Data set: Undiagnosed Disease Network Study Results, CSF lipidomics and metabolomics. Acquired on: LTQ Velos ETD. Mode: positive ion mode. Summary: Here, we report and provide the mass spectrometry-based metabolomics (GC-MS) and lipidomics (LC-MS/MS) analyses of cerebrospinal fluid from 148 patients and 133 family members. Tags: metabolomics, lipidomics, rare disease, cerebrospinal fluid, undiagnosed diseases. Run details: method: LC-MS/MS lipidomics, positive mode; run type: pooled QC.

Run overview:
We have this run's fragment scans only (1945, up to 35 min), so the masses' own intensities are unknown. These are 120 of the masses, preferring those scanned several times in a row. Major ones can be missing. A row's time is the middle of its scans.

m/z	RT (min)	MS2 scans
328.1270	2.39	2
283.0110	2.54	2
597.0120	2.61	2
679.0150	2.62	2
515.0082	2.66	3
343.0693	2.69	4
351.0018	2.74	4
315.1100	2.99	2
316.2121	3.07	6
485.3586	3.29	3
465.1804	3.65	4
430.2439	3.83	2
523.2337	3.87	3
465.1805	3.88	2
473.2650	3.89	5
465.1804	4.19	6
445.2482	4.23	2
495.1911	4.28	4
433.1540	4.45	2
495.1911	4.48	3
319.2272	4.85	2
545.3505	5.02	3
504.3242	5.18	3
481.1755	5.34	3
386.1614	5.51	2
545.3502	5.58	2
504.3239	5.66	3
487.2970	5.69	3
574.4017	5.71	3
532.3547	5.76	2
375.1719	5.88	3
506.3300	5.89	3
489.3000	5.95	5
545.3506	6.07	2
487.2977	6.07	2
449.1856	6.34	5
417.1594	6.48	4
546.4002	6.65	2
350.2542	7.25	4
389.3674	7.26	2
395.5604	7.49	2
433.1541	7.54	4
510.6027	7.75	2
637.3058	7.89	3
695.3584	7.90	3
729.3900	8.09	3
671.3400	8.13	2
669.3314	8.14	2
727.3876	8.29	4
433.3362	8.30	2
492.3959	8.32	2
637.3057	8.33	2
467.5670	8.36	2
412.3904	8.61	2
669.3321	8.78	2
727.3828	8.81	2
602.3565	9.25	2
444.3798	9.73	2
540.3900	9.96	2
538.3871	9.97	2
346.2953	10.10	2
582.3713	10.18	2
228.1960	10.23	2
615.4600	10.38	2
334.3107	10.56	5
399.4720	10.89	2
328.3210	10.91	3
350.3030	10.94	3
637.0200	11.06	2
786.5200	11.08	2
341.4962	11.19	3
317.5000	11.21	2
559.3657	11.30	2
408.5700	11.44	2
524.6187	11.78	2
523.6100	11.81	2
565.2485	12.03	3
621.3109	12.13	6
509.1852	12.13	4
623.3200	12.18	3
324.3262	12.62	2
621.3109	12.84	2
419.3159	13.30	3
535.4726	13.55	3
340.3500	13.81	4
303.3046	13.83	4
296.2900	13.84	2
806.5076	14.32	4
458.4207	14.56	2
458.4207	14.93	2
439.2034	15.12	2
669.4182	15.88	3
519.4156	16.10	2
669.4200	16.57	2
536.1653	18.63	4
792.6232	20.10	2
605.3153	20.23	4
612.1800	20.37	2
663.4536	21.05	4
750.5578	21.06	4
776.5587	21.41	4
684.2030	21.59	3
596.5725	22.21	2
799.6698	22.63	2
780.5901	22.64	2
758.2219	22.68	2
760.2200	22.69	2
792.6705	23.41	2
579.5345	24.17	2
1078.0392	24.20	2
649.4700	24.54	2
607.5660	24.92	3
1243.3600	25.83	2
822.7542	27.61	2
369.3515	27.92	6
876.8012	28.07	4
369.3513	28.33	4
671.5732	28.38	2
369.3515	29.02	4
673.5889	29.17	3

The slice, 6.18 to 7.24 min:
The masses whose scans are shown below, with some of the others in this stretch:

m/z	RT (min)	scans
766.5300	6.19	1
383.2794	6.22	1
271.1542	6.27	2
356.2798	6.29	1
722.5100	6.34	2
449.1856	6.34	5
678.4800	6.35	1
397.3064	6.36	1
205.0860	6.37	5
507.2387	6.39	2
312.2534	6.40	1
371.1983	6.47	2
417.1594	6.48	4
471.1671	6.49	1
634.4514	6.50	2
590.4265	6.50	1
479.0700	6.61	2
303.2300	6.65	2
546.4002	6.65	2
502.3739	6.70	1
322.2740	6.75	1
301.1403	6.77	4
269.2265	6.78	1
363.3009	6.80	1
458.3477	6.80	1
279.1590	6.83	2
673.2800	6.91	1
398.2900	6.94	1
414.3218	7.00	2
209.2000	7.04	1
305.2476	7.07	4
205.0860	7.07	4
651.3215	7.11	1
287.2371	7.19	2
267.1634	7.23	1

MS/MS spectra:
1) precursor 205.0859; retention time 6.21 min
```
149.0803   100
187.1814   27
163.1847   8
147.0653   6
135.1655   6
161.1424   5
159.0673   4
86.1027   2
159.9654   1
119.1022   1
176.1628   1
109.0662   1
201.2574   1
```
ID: Best ion formula, uncertain: C12H13O3+. A better scan would help confirm this. Much of the strong signal is not assigned to this ion.

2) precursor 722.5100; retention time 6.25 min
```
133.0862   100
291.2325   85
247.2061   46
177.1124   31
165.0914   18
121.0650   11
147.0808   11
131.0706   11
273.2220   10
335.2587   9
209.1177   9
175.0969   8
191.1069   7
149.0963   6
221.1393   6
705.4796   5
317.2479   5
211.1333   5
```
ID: Candidate ion formulas, none certain: C41H73NO7P+ 0.28. Fragments with one fitting formula: 165.0914 C10H13O2+, 149.0963 C10H13O+, 133.0862 C6H13O3+, 131.0706 C6H11O3+, 121.0650 C8H9O+.

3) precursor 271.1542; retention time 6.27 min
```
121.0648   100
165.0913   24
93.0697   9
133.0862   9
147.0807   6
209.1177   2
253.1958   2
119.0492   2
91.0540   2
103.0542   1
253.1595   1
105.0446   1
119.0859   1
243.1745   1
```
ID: Composition C14H23O5+; not identified further. Likely class: Phenol ethers.

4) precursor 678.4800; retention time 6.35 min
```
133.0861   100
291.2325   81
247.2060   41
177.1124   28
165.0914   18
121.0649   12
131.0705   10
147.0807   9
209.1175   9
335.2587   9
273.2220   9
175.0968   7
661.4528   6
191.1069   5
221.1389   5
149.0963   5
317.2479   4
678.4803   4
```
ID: Peaks explained: 291.2325 C19H31O2+, 247.2060 C17H27O+, 177.1124 C8H17O4+, 165.0914 C10H13O2+, 133.0861 C6H13O3+, 121.0649 C8H9O+. [M+NH4]+ of C35H64O11; a weak lead is CCCCCCCCCc1ccc(OCCOCCOCCOCCOCCOCCOCCOCCOCCOCCO)cc1 or something close to it. Likely class: Phenol ethers.
Chance of each structure for C35H64O11 [M+NH4]+: 0.34 CCCCCCCCCc1ccc(OCCOCCOCCOCCOCCOCCOCCOCCOCCOCCO)cc1 | 0.06 CC(C)CC(C)CC(C)c1ccc(OCCOCCOCCOCCOCCOCCOCCOCCOCCOCCO)cc1 | 0.06 CCC(C)CCC(CC)c1ccc(OCCOCCOCCOCCOCCOCCOCCOCCOCCOCCO)cc1 | 0.04 CCCCCCC(C)(C)c1ccc(OCCOCCOCCOCCOCCOCCOCCOCCOCCOCCO)cc1 | 0.03 CC(C)CCCCCCc1ccc(OCCOCCOCCOCCOCCOCCOCCOCCOCCOCCO)cc1 | 0.47 something else

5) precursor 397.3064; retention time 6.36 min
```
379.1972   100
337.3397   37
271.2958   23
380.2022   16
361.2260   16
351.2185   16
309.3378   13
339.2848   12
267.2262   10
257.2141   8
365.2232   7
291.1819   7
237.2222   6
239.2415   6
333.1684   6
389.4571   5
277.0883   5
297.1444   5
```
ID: Composition C22H41N2O4+; not identified further. This ion alone may not settle the call. Much of the strong signal is not assigned to this ion.

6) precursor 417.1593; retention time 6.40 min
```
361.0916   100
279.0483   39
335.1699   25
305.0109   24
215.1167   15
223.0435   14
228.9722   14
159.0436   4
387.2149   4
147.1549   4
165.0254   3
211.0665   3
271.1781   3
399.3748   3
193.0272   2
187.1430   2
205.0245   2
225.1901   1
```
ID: Best ion formula, uncertain: C19H31O6P2+. A better scan would help confirm this. Much of the strong signal is not assigned to this ion.

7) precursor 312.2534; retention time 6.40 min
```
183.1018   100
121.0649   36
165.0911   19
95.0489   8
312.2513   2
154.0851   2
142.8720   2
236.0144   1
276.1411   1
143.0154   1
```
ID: Assigned product ions: 183.1018 C10H15O3+, 165.0911 C10H13O2+, 121.0649 C8H9O+, 95.0489 C6H7O+. [M+NH4]+ of C18H30O3; best candidate, uncertain: NP-40, CC(C)(C)CC(C)(C)c1ccc(OCCOCCO)cc1.
Chance of each structure for C18H30O3 [M+NH4]+: 0.55 NP-40, CC(C)(C)CC(C)(C)c1ccc(OCCOCCO)cc1 | 0.45 something else

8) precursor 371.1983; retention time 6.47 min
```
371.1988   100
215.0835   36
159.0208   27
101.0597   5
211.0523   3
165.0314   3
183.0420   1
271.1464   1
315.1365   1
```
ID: Likely metal adduct ion.

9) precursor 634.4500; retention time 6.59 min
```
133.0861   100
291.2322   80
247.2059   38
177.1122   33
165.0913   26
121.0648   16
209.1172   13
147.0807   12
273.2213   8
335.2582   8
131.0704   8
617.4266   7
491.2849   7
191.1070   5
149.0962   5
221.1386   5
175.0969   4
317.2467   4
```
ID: Fragment formulas: 291.2322 C19H31O2+, 247.2059 C17H27O+, 177.1122 C8H17O4+, 165.0913 C10H13O2+, 133.0861 C6H13O3+, 121.0648 C8H9O+. [M+NH4]+ of C33H60O10; best candidate, uncertain: Nonoxynol-9, CCCCCCCCCc1ccc(OCCOCCOCCOCCOCCOCCOCCOCCOCCO)cc1. Likely class: Phenol ethers.
Chance of each structure for C33H60O10 [M+NH4]+: 0.52 Nonoxynol-9, CCCCCCCCCc1ccc(OCCOCCOCCOCCOCCOCCOCCOCCOCCO)cc1 | 0.07 CCC(C)CCC(CC)c1ccc(OCCOCCOCCOCCOCCOCCOCCOCCOCCO)cc1 | 0.06 CCC(C)CC(C)(CC)c1ccc(OCCOCCOCCOCCOCCOCCOCCOCCOCCO)cc1 | 0.05 CCCCCCC(C)(C)c1ccc(OCCOCCOCCOCCOCCOCCOCCOCCOCCO)cc1 | 0.30 something else

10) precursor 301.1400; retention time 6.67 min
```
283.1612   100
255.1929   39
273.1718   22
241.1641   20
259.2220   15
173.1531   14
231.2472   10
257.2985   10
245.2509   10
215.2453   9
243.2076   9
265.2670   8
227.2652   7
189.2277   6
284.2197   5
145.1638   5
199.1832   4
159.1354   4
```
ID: Best ion formula, uncertain: C16H22NaO4+. This ion alone may not settle the call.

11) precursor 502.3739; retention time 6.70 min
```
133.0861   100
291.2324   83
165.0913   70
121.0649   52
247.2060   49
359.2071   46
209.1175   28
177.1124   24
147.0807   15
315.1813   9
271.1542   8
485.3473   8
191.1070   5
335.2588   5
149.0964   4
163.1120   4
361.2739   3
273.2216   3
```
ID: [M+NH4]+ of C27H48O7; a weak lead is CCCCCCCCCc1ccc(OCCOCCOCCOCCOCCOCCO)cc1 or something close to it. Likely class: Benzene and substituted derivatives.
Chance of each structure for C27H48O7 [M+NH4]+: 0.37 CCCCCCCCCc1ccc(OCCOCCOCCOCCOCCOCCO)cc1 | 0.29 CCCCCCC(C)(C)c1ccc(OCCOCCOCCOCCOCCOCCO)cc1 | 0.04 CCC(C)CCC(CC)c1ccc(OCCOCCOCCOCCOCCOCCO)cc1 | 0.30 something else

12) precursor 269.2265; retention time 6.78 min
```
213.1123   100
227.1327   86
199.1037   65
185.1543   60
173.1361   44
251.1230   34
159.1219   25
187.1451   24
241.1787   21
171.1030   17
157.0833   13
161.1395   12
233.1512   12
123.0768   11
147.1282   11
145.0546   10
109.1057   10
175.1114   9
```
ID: Best ion formula, uncertain: C20H29+. A better scan would help confirm this. Much of the strong signal is not assigned to this ion.

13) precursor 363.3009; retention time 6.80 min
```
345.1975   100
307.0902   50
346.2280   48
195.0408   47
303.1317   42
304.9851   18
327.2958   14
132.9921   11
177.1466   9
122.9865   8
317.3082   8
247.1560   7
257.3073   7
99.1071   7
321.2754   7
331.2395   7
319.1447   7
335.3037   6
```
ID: Best ion formula, uncertain: C22H39N2O2+. This ion alone may not settle the call. Much of the strong signal is not assigned to this ion.

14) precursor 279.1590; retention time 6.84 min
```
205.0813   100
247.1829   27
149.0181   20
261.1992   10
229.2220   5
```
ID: Ion C16H23O4+, likely [M+H]+ of C16H22O4; structure open. Much of the strong signal is not assigned to this ion.

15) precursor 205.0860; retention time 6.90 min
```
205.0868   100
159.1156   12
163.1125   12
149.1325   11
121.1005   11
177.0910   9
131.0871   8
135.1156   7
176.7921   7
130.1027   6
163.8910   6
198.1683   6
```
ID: Best ion formula, uncertain: C12H13O3+. A better scan would help confirm this.

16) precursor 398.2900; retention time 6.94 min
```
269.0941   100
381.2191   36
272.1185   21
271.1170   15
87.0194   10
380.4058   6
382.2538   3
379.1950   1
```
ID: Composition C22H40NO5+; not identified further. A better scan would help confirm this. Much of the strong signal is not assigned to this ion.

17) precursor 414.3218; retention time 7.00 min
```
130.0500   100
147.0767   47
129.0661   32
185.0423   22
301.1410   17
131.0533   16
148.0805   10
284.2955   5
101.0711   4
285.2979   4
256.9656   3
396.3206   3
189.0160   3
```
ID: Fragments: 284.2955 C18H38NO+, 130.0500 C5H8NO3+. [M+H]+ of C23H43NO5; a weak lead is Glu-C18:0, CCCCCCCCCCCCCCCCCC(=O)NC(CCC(=O)O)C(=O)O or something close to it.

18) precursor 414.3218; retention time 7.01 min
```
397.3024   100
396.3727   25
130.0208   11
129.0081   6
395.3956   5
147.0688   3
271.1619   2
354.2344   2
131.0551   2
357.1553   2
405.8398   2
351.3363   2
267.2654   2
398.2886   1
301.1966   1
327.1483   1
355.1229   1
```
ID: Best ion formula, uncertain: C23H44NO5+. A better scan would help confirm this. Much of the strong signal is not assigned to this ion.

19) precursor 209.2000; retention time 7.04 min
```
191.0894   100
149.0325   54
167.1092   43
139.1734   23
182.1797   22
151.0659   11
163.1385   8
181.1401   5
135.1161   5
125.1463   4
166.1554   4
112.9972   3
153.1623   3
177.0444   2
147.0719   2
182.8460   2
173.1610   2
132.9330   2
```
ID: Likely siloxane background ion. A better scan would help confirm this.

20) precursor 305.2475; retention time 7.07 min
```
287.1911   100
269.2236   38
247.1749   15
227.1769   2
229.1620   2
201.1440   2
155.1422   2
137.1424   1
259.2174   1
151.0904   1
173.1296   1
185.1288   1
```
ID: Composition C20H33O2+; not identified further. A better scan would help confirm this. Much of the strong signal is not assigned to this ion.

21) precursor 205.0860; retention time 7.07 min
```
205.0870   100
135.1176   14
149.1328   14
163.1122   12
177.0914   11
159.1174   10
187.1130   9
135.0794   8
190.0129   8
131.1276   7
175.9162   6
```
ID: Best ion formula, uncertain: C12H13O3+. A better scan would help confirm this.

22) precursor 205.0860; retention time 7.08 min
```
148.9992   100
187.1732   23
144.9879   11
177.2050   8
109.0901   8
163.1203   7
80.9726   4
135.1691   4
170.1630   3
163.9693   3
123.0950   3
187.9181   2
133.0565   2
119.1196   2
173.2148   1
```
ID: Best ion formula, uncertain: C12H13O3+. A better scan would help confirm this. Much of the strong signal is not assigned to this ion.

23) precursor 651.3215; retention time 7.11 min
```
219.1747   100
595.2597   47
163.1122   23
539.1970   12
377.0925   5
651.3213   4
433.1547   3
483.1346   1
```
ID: Candidate ion formulas, none certain: C30H51O15+ 0.81. If right, neutral C30H50O15, [M+H]+. Mass differences fit C4H8 to 595.2597. Fragments with one fitting formula: 163.1122 C11H15O+.

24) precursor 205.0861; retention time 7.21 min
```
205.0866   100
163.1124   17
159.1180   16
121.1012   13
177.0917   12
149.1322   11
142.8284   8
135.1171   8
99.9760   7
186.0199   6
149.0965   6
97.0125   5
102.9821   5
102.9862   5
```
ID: Best ion formula, uncertain: C12H13O3+. A better scan would help confirm this.

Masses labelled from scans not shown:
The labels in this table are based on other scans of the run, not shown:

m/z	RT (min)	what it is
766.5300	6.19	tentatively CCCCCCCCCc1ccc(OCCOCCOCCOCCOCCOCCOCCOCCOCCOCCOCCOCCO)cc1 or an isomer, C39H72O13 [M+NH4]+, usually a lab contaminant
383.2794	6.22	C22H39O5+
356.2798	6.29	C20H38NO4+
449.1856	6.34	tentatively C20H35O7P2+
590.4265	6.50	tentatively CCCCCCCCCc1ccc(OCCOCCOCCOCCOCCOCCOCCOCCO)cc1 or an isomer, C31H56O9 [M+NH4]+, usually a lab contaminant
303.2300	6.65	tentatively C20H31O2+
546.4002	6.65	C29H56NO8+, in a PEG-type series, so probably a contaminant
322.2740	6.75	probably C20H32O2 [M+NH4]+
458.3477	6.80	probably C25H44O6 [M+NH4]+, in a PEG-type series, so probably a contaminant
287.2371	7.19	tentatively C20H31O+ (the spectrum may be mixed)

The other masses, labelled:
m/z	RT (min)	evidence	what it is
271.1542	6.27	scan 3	C14H23O5+
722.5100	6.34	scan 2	unlabelled
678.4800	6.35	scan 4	tentatively CCCCCCCCCc1ccc(OCCOCCOCCOCCOCCOCCOCCOCCOCCOCCO)cc1 or an isomer, C35H64O11 [M+NH4]+, usually a lab contaminant
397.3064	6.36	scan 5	probably C22H41N2O4+ (the spectrum may be mixed)
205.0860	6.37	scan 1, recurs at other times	tentatively C12H13O3+ (the spectrum may be mixed) (perhaps background, or a peak's tail)
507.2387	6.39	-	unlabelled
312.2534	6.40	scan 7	tentatively NP-40, C18H30O3 [M+NH4]+, usually a lab contaminant
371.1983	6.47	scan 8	probably a metal adduct ion
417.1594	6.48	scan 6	tentatively C19H31O6P2+ (the spectrum may be mixed)
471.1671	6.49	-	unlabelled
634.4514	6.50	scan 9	tentatively Nonoxynol-9, C33H60O10 [M+NH4]+, usually a lab contaminant
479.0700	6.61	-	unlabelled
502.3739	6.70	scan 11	tentatively CCCCCCCCCc1ccc(OCCOCCOCCOCCOCCOCCO)cc1 or an isomer, C27H48O7 [M+NH4]+, usually a lab contaminant
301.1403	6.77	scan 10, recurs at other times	tentatively C16H22NaO4+ (perhaps background, or a peak's tail)
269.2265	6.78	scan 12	tentatively C20H29+ (the spectrum may be mixed)
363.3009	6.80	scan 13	tentatively C22H39N2O2+ (the spectrum may be mixed)
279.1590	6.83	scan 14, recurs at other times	probably C16H22O4 [M+H]+ (the spectrum may be mixed) (perhaps background, or a peak's tail)
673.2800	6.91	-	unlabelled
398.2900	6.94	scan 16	probably C22H40NO5+ (the spectrum may be mixed)
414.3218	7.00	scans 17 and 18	tentatively Glu-C18:0 or an isomer, C23H43NO5 [M+H]+, though it lies in a PEG-type series
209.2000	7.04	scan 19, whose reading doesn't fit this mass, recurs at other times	unlabelled (perhaps background, or a peak's tail)
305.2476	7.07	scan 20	probably C20H33O2+ (the spectrum may be mixed)
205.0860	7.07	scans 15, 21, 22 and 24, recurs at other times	tentatively C12H13O3+ (perhaps background, or a peak's tail)
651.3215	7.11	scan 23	unlabelled
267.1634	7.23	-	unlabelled